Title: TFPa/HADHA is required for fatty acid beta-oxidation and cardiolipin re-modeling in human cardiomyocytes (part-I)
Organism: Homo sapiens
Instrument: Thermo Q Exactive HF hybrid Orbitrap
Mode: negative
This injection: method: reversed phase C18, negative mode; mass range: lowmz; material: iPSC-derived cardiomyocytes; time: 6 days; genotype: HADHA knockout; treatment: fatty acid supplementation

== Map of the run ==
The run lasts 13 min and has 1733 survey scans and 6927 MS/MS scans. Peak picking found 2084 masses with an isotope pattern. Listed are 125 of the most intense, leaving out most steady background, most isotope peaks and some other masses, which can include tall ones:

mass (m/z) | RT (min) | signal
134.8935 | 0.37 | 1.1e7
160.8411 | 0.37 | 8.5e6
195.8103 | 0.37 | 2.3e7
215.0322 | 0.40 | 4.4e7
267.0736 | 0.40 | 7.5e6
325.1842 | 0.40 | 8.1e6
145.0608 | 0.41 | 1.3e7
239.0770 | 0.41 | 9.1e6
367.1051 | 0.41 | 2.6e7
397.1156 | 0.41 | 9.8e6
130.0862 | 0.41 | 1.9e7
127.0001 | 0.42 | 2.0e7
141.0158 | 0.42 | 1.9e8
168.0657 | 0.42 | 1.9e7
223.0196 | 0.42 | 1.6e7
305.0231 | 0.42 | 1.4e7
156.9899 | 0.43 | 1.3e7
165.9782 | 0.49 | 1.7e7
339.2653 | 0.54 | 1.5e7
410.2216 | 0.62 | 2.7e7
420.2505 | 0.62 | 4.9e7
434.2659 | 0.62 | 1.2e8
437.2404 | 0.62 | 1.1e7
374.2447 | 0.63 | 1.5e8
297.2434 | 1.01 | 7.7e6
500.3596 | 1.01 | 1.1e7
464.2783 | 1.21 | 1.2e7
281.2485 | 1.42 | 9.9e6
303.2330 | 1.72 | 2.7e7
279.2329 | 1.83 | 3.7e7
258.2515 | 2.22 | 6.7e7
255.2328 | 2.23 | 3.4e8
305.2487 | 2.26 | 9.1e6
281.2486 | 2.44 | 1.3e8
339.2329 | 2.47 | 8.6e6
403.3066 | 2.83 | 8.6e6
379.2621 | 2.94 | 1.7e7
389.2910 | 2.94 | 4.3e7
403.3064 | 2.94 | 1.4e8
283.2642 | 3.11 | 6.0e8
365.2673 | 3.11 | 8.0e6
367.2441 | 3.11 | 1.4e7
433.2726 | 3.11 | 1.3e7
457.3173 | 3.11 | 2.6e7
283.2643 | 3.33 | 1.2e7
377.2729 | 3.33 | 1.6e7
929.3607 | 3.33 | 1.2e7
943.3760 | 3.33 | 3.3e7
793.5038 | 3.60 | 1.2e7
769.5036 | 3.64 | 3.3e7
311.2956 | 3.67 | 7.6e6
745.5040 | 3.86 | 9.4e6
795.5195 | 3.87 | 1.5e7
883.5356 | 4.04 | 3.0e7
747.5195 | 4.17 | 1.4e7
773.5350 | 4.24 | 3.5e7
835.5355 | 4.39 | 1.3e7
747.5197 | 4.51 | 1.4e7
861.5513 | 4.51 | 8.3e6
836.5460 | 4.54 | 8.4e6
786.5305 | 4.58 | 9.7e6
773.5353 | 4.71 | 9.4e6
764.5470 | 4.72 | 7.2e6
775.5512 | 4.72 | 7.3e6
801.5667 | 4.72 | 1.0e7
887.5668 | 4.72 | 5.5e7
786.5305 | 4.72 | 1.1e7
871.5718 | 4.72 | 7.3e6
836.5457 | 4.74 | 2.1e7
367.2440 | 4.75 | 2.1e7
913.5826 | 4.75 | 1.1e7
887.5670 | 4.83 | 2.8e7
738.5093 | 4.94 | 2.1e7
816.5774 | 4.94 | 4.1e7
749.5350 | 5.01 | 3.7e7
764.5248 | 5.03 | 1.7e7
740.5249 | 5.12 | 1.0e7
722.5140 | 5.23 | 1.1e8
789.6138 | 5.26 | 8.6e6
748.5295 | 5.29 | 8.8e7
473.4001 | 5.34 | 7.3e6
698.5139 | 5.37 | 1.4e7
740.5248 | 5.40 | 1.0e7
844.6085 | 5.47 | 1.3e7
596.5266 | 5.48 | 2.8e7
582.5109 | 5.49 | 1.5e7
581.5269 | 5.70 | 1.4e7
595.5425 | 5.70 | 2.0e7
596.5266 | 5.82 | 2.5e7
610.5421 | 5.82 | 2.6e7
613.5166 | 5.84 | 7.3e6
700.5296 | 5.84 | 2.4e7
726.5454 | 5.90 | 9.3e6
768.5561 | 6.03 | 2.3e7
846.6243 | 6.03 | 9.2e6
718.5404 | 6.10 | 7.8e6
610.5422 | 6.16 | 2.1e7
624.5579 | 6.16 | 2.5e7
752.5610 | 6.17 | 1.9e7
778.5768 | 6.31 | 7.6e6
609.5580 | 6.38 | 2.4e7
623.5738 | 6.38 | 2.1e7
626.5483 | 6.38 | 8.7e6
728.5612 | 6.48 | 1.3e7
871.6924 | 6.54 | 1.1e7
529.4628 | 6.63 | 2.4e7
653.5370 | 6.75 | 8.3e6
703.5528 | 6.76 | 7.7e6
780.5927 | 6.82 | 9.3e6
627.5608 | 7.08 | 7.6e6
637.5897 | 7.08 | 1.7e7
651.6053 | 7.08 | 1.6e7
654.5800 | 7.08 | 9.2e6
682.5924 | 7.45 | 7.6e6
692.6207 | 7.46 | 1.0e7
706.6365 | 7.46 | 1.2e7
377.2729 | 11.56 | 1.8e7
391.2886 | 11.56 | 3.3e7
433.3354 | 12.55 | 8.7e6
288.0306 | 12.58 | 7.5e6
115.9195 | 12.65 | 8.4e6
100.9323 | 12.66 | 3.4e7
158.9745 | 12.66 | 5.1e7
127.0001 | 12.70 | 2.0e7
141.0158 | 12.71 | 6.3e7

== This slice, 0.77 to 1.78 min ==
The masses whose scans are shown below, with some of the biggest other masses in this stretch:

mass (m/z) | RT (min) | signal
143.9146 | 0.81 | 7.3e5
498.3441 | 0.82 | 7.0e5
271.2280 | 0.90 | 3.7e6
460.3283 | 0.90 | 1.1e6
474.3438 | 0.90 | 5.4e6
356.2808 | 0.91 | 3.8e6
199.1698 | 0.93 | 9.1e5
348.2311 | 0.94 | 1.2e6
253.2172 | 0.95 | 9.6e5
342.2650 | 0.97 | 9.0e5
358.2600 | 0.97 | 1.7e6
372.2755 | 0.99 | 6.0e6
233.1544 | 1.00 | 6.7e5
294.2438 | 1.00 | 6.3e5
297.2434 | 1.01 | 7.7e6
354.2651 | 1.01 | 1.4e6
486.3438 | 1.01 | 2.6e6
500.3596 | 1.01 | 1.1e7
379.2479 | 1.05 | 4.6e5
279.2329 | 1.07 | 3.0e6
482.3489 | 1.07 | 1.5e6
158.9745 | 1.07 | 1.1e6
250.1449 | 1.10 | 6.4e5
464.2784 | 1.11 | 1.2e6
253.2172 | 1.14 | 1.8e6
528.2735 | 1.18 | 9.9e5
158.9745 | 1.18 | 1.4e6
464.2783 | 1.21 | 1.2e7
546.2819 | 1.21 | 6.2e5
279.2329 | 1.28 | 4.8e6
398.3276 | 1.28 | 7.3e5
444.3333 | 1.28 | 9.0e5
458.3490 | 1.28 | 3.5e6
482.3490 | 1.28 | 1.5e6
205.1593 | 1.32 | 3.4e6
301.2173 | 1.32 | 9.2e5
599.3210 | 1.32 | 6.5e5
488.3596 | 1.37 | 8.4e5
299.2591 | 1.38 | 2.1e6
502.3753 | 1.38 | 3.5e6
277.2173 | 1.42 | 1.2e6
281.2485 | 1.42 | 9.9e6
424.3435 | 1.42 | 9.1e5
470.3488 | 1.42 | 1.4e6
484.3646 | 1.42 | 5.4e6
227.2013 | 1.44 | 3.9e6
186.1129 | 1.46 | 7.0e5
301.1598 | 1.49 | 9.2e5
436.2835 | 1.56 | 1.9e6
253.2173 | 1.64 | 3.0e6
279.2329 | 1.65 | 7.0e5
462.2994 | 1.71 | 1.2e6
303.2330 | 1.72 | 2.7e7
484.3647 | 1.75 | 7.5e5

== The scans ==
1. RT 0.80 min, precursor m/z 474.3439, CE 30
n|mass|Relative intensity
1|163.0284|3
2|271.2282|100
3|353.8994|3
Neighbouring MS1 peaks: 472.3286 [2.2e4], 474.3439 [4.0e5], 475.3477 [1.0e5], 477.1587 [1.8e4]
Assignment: A weak lead: CAR 16:0;O, C23H45NO5, [M+CH3COO]-. (p = 0.53).
Annotated peaks: 271.2282 = C16H31O3-

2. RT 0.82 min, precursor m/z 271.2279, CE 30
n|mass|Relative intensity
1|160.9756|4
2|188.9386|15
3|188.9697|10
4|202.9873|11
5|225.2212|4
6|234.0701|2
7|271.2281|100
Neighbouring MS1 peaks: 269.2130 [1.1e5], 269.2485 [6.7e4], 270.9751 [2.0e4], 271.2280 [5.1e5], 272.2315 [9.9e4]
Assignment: Comes out with scan 1, which has this ion among its fragments, so it may be a piece formed before the scan. Going by this scan only: Ion formula probably C16H31O3-. Possibly formed in the source.

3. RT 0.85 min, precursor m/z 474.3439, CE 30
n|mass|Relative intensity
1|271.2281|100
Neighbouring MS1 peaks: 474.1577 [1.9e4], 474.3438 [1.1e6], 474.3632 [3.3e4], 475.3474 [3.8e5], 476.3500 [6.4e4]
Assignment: Ion formula probably C25H48NO7-. This ion alone may not settle the call. (p = 0.85).
Annotated peaks: 271.2281 = C16H31O3-

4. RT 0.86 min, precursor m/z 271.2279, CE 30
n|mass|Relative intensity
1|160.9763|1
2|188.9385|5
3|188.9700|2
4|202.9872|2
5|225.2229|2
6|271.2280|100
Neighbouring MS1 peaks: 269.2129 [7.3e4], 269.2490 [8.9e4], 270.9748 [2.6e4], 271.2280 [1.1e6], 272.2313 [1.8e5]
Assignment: Elutes with scan 1, whose fragments include this mass, so it may be a piece broken off in the ion source. Going by this scan only: Ion formula probably C16H31O3-. Possibly formed in the source.

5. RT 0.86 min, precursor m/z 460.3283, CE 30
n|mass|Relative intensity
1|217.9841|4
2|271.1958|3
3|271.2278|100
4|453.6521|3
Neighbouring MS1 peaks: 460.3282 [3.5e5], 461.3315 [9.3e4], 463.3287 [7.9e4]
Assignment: Elutes with scan 1, and the two masses fit one molecule, C23H45NO5, as [M+CH3COO]- there and [M+HCOO]- here. Likely the lipid CAR 16:0;O (C23H45NO5, [M+HCOO]-). (p = 0.72).
Annotated peaks: 271.2278 = C16H31O3-

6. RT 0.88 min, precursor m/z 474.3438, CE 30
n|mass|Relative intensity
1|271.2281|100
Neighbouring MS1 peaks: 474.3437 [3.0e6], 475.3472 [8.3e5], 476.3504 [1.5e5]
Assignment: Comes out with scan 5, and the two masses fit one molecule, C23H45NO5, as [M+HCOO]- there and [M+CH3COO]- here. So this ion is probably C25H48NO7-.
Annotated peaks: 271.2281 = C16H31O3-

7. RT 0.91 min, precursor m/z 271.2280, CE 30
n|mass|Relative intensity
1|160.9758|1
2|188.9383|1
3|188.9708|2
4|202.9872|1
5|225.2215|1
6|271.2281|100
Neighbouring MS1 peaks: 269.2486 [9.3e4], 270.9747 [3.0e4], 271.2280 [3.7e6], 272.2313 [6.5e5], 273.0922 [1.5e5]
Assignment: Comes out with scan 1, whose fragments include this mass, so it may be a piece formed before the scan. Going by this scan only: Ion formula probably C16H31O3-. Possibly formed in the source.

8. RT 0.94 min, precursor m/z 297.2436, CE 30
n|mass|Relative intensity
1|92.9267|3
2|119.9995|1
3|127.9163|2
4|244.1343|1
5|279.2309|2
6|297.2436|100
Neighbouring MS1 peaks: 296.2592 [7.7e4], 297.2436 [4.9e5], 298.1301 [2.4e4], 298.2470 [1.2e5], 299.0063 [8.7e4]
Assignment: The ion is C18H33O3-. A better scan would help confirm this.

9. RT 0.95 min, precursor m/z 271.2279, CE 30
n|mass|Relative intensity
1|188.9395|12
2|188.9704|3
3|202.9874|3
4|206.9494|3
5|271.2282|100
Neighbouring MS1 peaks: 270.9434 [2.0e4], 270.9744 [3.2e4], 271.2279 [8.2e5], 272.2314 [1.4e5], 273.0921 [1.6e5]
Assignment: Appears at about the same time as scan 1, whose fragments include this mass, so it may be a piece broken off in the ion source. Going by this scan only: Ion formula probably C16H31O3-. Possibly formed in the source.

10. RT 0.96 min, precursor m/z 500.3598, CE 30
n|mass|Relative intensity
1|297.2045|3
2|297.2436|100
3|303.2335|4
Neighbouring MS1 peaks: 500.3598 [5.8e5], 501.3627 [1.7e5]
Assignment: Ion formula probably C27H50NO7-. (p = 0.72). Likely class: Fatty Acyls.
Annotated peaks: 297.2436 = C18H33O3-

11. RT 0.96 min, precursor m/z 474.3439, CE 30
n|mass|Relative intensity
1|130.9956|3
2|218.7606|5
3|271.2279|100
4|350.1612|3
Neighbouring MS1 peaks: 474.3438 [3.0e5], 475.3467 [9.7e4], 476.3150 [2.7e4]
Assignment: Elutes with scan 5, and together they fit one molecule, C23H45NO5, as [M+HCOO]- there and [M+CH3COO]- here. The ion is then C25H48NO7-.
Annotated peaks: 271.2279 = C16H31O3-

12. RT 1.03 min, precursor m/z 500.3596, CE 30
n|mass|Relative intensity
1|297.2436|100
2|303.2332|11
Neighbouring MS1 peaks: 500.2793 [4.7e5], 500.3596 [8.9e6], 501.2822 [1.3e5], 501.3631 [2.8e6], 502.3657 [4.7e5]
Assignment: Ion formula probably C27H50NO7-. (p = 0.72). Likely class: Fatty Acyls.
Annotated peaks: 297.2436 = C18H33O3-

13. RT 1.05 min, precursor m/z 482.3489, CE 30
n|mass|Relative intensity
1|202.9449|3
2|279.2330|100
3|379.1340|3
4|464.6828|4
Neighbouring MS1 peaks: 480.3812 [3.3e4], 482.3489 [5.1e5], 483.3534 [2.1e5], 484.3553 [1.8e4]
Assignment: Ion formula probably C27H48NO6-. This ion alone may not settle the call. (p = 0.71).
Annotated peaks: 279.2330 = C18H31O2-

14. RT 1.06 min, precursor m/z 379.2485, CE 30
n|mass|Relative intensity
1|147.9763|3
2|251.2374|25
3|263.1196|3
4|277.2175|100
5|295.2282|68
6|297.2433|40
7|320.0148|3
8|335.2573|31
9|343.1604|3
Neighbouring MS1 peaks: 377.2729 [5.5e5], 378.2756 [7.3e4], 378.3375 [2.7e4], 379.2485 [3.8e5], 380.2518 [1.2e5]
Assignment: Ion formula probably C22H35O5-. (p = 0.67).
Annotated peaks: 251.2374 = C17H31O-; 277.2175 = C18H29O2-; 295.2282 = C18H31O3- (loss of C4H4O2); 297.2433 = C18H33O3- (loss of C4H2O2)

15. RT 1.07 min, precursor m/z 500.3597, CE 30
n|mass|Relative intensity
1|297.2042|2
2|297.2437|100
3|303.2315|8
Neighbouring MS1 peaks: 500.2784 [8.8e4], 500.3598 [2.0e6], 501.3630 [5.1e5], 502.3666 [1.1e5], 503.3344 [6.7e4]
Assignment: Ion formula probably C27H50NO7-. (p = 0.72). Likely class: Fatty Acyls.
Annotated peaks: 297.2437 = C18H33O3-

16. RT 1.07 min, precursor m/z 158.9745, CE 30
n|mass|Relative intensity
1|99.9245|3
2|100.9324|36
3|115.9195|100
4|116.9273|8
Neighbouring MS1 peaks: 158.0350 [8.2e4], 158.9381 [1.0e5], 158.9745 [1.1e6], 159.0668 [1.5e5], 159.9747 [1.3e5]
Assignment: Reads as inorganic or metal-containing ion. (p = 0.80)

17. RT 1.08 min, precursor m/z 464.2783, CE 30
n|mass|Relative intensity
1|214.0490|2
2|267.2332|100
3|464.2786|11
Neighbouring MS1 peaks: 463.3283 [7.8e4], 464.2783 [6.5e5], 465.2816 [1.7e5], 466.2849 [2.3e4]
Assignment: A weak lead: LPE 17:1, C22H44NO7P, [M-H]-. (p = 0.55).
Annotated peaks: 267.2332 = C17H31O2-; 464.2786 = C22H43NO7P- precursor

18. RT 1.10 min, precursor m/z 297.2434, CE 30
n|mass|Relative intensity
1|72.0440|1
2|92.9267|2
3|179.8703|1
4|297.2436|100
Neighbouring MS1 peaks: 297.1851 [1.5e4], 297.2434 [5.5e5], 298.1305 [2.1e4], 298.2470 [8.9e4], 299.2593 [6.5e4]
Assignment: Comes out with scan 10, which has this ion among its fragments, so it may be a piece formed before the scan. Going by this scan only: The ion is C18H33O3-. A better scan would help confirm this.

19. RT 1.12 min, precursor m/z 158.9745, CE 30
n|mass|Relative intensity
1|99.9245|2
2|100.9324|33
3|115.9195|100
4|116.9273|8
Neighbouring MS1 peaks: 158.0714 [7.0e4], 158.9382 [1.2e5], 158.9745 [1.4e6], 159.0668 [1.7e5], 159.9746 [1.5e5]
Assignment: Reads as inorganic or metal-containing ion. (p = 0.80)

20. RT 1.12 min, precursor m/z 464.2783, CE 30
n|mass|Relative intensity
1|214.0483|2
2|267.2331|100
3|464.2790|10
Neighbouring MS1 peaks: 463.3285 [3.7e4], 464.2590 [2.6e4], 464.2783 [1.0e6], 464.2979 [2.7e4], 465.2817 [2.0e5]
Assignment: A weak lead: LPE 17:1, C22H44NO7P, [M-H]-. (p = 0.55).
Annotated peaks: 267.2331 = C17H31O2-; 464.2790 = C22H43NO7P- precursor

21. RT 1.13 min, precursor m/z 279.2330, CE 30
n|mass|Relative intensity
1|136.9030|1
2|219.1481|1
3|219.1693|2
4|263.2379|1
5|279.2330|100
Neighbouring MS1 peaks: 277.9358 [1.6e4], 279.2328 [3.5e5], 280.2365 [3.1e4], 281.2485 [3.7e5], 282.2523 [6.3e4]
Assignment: Comes out with scan 13, whose fragments include this mass, so it may be a piece broken off in the ion source. Without that clue: Ion formula probably C18H31O2-. This ion alone may not settle the call.

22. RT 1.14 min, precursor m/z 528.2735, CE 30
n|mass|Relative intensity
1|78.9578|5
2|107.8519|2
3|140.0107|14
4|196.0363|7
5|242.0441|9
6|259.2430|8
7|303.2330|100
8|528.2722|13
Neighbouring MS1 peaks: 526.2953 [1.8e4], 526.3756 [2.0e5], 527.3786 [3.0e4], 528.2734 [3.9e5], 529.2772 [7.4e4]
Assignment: Ion C26H43NO8P-, likely [M-H]- of C26H44NO8P; structure open. (p = 0.87). Likely class: Glycerophospholipids.
Ranked candidates for C26H44NO8P [M-H]-: CCCCCC=CCC=CCC=CCC=CCCCC(=O)OC(COC=O)COP(=O)(O)OCCN (in silico) 0.12; CCCCCC=CCC=CCC=CCC=CCCCC(=O)OCC(COP(=O)(O)OCCN)OC=O (in silico) 0.06; none of these 0.82
Annotated peaks: 140.0107 = C6H4O4-•; 242.0441 = C6H13NO7P-; 259.2430 = C19H31-; 303.2330 = C20H31O2-; 528.2722 = C26H43NO8P- precursor

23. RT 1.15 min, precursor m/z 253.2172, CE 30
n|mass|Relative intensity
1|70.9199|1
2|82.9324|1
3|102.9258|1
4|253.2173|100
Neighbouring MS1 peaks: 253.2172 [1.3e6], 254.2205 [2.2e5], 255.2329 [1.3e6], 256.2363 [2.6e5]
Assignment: Ion formula probably C16H29O2-. Possibly formed in the source.

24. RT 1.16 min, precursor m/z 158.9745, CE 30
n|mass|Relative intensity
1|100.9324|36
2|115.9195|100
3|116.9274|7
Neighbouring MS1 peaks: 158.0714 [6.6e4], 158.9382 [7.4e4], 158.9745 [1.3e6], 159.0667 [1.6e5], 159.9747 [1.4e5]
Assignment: Reads as inorganic or metal-containing ion. (p = 0.80)

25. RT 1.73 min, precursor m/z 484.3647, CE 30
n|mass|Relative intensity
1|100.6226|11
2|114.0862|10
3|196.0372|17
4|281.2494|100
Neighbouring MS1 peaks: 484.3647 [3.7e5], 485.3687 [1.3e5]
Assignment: Ion formula probably C27H50NO6-. (p = 0.77).
Annotated peaks: 196.0372 = C9H8O5-•; 281.2494 = C18H33O2-

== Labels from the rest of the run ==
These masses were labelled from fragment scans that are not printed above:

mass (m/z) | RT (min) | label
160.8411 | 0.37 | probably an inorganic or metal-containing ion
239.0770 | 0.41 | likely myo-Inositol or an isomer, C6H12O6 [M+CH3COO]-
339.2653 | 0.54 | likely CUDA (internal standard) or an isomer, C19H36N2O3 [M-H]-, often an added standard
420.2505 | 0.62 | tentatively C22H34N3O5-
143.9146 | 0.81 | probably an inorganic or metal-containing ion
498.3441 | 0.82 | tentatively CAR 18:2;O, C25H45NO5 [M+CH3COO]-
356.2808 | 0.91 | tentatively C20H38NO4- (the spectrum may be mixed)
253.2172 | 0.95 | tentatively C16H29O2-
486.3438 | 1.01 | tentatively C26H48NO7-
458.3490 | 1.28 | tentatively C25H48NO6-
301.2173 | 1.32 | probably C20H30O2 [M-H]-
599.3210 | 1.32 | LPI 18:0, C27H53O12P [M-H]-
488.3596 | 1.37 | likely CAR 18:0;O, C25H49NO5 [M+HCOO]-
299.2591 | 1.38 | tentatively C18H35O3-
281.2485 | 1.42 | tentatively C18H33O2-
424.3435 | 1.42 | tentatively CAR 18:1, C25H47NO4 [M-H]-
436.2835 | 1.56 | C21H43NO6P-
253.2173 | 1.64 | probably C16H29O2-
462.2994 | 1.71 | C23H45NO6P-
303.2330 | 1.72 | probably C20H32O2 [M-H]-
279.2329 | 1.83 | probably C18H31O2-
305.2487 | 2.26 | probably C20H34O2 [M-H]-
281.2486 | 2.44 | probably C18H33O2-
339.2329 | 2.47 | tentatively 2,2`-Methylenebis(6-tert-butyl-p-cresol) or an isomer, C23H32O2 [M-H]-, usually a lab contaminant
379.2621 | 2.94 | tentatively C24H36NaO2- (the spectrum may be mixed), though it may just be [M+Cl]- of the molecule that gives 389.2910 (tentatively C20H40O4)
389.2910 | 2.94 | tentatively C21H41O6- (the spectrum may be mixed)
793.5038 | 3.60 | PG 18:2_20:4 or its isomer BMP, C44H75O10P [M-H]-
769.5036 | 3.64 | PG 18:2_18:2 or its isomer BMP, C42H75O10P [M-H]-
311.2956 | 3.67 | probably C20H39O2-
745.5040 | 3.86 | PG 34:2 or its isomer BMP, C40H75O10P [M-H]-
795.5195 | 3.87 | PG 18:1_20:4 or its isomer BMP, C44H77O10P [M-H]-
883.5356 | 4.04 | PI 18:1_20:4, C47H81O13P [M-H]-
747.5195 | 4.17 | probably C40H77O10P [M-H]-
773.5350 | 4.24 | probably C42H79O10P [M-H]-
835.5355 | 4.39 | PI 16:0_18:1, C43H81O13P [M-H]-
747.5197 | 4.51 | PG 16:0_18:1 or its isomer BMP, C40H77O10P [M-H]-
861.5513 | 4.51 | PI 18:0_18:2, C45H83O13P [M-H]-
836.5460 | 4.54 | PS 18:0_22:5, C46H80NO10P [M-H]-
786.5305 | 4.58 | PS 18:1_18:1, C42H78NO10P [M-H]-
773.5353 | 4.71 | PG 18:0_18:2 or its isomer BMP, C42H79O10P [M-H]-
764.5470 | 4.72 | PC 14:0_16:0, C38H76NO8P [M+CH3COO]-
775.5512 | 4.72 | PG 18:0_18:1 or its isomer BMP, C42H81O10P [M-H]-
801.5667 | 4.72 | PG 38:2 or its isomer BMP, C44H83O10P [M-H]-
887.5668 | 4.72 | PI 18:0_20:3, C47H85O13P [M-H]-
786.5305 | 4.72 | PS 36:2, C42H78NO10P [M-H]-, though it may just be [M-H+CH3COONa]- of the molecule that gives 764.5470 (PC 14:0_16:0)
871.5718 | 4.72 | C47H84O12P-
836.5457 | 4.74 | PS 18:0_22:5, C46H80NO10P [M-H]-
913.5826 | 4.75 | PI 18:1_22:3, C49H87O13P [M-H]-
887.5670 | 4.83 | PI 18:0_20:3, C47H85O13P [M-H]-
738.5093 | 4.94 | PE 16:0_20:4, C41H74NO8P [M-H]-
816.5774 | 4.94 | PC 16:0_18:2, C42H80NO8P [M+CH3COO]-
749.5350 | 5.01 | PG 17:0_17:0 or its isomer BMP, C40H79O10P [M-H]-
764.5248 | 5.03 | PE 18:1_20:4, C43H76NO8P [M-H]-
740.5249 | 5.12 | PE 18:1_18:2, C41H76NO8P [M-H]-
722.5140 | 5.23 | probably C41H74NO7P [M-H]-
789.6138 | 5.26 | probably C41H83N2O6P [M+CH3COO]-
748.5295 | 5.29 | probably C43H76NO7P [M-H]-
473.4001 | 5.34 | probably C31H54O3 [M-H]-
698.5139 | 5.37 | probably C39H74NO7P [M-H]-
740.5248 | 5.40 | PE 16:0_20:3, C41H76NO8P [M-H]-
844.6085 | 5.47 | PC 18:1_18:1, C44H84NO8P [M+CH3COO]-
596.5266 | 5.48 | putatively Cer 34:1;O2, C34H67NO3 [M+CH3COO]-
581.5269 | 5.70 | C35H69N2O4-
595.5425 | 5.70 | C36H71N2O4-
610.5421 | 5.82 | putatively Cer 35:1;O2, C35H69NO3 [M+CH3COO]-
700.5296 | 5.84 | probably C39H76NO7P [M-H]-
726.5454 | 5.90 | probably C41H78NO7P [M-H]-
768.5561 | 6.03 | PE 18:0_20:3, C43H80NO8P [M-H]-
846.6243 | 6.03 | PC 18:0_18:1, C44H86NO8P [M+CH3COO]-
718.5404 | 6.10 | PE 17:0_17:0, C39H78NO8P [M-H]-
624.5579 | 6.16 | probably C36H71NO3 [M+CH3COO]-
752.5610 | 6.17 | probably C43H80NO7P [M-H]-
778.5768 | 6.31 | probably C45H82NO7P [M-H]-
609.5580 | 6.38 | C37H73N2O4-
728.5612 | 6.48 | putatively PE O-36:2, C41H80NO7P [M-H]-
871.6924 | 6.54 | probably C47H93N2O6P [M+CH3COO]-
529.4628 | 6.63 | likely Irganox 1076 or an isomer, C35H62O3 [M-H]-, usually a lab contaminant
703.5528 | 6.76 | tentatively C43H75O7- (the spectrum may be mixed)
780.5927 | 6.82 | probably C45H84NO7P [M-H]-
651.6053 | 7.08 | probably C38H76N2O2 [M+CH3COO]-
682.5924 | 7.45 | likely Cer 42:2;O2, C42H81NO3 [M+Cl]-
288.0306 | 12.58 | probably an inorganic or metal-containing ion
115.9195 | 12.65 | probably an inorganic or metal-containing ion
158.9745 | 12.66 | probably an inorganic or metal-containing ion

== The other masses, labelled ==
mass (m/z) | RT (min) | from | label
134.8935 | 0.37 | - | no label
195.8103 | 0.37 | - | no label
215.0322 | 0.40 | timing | probably [M+Cl]- of the molecule that gives 239.0770 (likely myo-Inositol or an isomer)
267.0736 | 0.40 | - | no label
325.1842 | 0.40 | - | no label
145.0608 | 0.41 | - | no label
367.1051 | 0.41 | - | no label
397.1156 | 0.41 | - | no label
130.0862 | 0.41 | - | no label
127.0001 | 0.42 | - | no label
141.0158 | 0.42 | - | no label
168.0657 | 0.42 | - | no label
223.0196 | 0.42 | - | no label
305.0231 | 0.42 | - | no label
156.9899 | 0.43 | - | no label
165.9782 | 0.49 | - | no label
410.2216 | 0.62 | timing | probably [M+Cl]- of the molecule that gives 420.2505 (tentatively C21H33N3O3)
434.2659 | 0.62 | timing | probably [M+CH3COO]- of the molecule that gives 420.2505 (tentatively C21H33N3O3)
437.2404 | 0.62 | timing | probably [M+NO3]- of the molecule that gives 420.2505 (tentatively C21H33N3O3)
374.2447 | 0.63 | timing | probably [M-H]- of the molecule that gives 420.2505 (tentatively C21H33N3O3)
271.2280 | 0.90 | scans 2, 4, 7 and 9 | tentatively C16H31O3-
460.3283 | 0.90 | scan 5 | likely CAR 16:0;O, C23H45NO5 [M+HCOO]-
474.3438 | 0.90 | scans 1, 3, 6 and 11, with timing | probably [M+CH3COO]- of the molecule that gives 460.3283 (likely CAR 16:0;O)
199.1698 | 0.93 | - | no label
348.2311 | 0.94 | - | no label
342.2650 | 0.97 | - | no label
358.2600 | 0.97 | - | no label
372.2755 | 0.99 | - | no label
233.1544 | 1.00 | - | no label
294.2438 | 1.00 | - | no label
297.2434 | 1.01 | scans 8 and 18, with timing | C18H33O3-, probably an in-source fragment of the molecule that gives 500.3596 (tentatively C27H50NO7-)
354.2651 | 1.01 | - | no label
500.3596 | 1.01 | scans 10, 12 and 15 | tentatively C27H50NO7-
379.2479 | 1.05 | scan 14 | tentatively C22H35O5-
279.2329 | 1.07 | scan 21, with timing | C18H31O2-, probably an in-source fragment of the molecule that gives 482.3489 (tentatively C27H48NO6-)
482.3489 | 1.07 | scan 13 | tentatively C27H48NO6-
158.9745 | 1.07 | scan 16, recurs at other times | probably an inorganic or metal-containing ion (perhaps background, or a peak's tail)
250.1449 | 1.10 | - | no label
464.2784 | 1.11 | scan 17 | tentatively LPE 17:1, C22H44NO7P [M-H]-
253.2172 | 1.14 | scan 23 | tentatively C16H29O2-
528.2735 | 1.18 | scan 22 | probably C26H44NO8P [M-H]-
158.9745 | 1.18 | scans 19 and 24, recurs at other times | probably an inorganic or metal-containing ion (perhaps background, or a peak's tail)
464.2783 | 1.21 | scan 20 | tentatively LPE 17:1, C22H44NO7P [M-H]-
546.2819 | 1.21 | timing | probably [M-H+CH3COONa]- of the molecule that gives 464.2783 (tentatively LPE 17:1)
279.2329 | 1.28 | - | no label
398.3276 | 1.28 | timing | probably [M-H]- of the molecule that gives 458.3490 (tentatively C23H45NO4)
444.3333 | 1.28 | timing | probably [M+HCOO]- of the molecule that gives 458.3490 (tentatively C23H45NO4)
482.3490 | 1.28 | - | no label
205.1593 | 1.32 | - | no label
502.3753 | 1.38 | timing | probably [M+CH3COO]- of the molecule that gives 488.3596 (likely CAR 18:0;O)
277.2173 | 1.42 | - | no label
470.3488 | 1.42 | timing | probably [M+HCOO]- of the molecule that gives 424.3435 (tentatively CAR 18:1)
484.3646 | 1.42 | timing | probably [M+CH3COO]- of the molecule that gives 424.3435 (tentatively CAR 18:1)
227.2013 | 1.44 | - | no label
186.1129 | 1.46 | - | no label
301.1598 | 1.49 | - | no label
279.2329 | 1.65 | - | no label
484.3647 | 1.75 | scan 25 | tentatively C27H50NO6-
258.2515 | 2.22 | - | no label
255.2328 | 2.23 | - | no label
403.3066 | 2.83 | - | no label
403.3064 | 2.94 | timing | probably [M+CH3COO]- of the molecule that gives 389.2910 (tentatively C20H40O4)
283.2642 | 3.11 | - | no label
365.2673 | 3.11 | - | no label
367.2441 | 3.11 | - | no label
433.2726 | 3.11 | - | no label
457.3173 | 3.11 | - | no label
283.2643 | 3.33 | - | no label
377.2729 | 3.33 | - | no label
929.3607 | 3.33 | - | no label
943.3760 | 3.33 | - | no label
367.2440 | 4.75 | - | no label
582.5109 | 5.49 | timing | probably [M+HCOO]- of the molecule that gives 596.5266 (putatively Cer 34:1;O2)
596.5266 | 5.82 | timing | probably [M+HCOO]- of the molecule that gives 610.5421 (putatively Cer 35:1;O2)
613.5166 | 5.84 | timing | probably [M+NO3]- of the molecule that gives 610.5421 (putatively Cer 35:1;O2)
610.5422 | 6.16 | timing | probably [M+HCOO]- of the molecule that gives 624.5579 (C36H71NO3)
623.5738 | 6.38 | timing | probably [M+CH3COO]- of the molecule that gives 609.5580 (C36H72N2O2)
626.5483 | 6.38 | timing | probably [M+NO3]- of the molecule that gives 609.5580 (C36H72N2O2)
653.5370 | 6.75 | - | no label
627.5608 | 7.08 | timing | probably [M+Cl]- of the molecule that gives 651.6053 (C38H76N2O2)
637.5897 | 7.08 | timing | probably [M+HCOO]- of the molecule that gives 651.6053 (C38H76N2O2)
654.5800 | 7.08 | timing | probably [M+NO3]- of the molecule that gives 651.6053 (C38H76N2O2)
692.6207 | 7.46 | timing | probably [M+HCOO]- of the molecule that gives 682.5924 (likely Cer 42:2;O2)
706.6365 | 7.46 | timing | probably [M+CH3COO]- of the molecule that gives 682.5924 (likely Cer 42:2;O2)
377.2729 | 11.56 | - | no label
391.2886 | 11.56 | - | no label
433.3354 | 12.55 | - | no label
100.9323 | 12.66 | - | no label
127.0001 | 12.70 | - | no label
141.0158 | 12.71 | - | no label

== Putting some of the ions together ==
- At 0.41 min, 2 masses probably come from one molecule, likely myo-Inositol or an isomer (C6H12O6): 239.0770 [M+CH3COO]- and 215.0322 [M+Cl]-.
- At 0.62 min, 5 masses probably come from one molecule, C21H33N3O3: 420.2505 [M+HCOO]-, 374.2447 [M-H]-, 434.2659 [M+CH3COO]-, 410.2216 [M+Cl]- and 437.2404 [M+NO3]-.
- At 0.90 min, 2 masses probably come from one molecule, likely CAR 16:0;O (C23H45NO5): 460.3283 [M+HCOO]- and 474.3438 [M+CH3COO]-.
- At 1.21 min, 2 masses probably come from one molecule, tentatively LPE 17:1 (C22H44NO7P): 464.2783 [M-H]- and 546.2819 [M-H+CH3COONa]-.
- At 1.28 min, 3 masses probably come from one molecule, C23H45NO4: 458.3490 [M+CH3COO]-, 398.3276 [M-H]- and 444.3333 [M+HCOO]-.
- At 1.37 min, 2 masses probably come from one molecule, likely CAR 18:0;O (C25H49NO5): 488.3596 [M+HCOO]- and 502.3753 [M+CH3COO]-.
- At 1.42 min, 3 masses probably come from one molecule, tentatively CAR 18:1 (C25H47NO4): 424.3435 [M-H]-, 470.3488 [M+HCOO]- and 484.3646 [M+CH3COO]-.
- At 2.94 min, 2 masses probably come from one molecule, C20H40O4: 389.2910 [M+HCOO]- and 403.3064 [M+CH3COO]-.
- At 5.48 min, 2 masses probably come from one molecule, putatively Cer 34:1;O2 (C34H67NO3): 596.5266 [M+CH3COO]- and 582.5109 [M+HCOO]-.
- At 5.82 min, 3 masses probably come from one molecule, putatively Cer 35:1;O2 (C35H69NO3): 610.5421 [M+CH3COO]-, 596.5266 [M+HCOO]- and 613.5166 [M+NO3]-.
- At 6.16 min, 2 masses probably come from one molecule, C36H71NO3: 624.5579 [M+CH3COO]- and 610.5422 [M+HCOO]-.
- At 6.38 min, 3 masses probably come from one molecule, C36H72N2O2: 609.5580 [M+HCOO]-, 623.5738 [M+CH3COO]- and 626.5483 [M+NO3]-.
- At 7.08 min, 4 masses probably come from one molecule, C38H76N2O2: 651.6053 [M+CH3COO]-, 637.5897 [M+HCOO]-, 627.5608 [M+Cl]- and 654.5800 [M+NO3]-.
- At 7.45 min, 3 masses probably come from one molecule, likely Cer 42:2;O2 (C42H81NO3): 682.5924 [M+Cl]-, 692.6207 [M+HCOO]- and 706.6365 [M+CH3COO]-.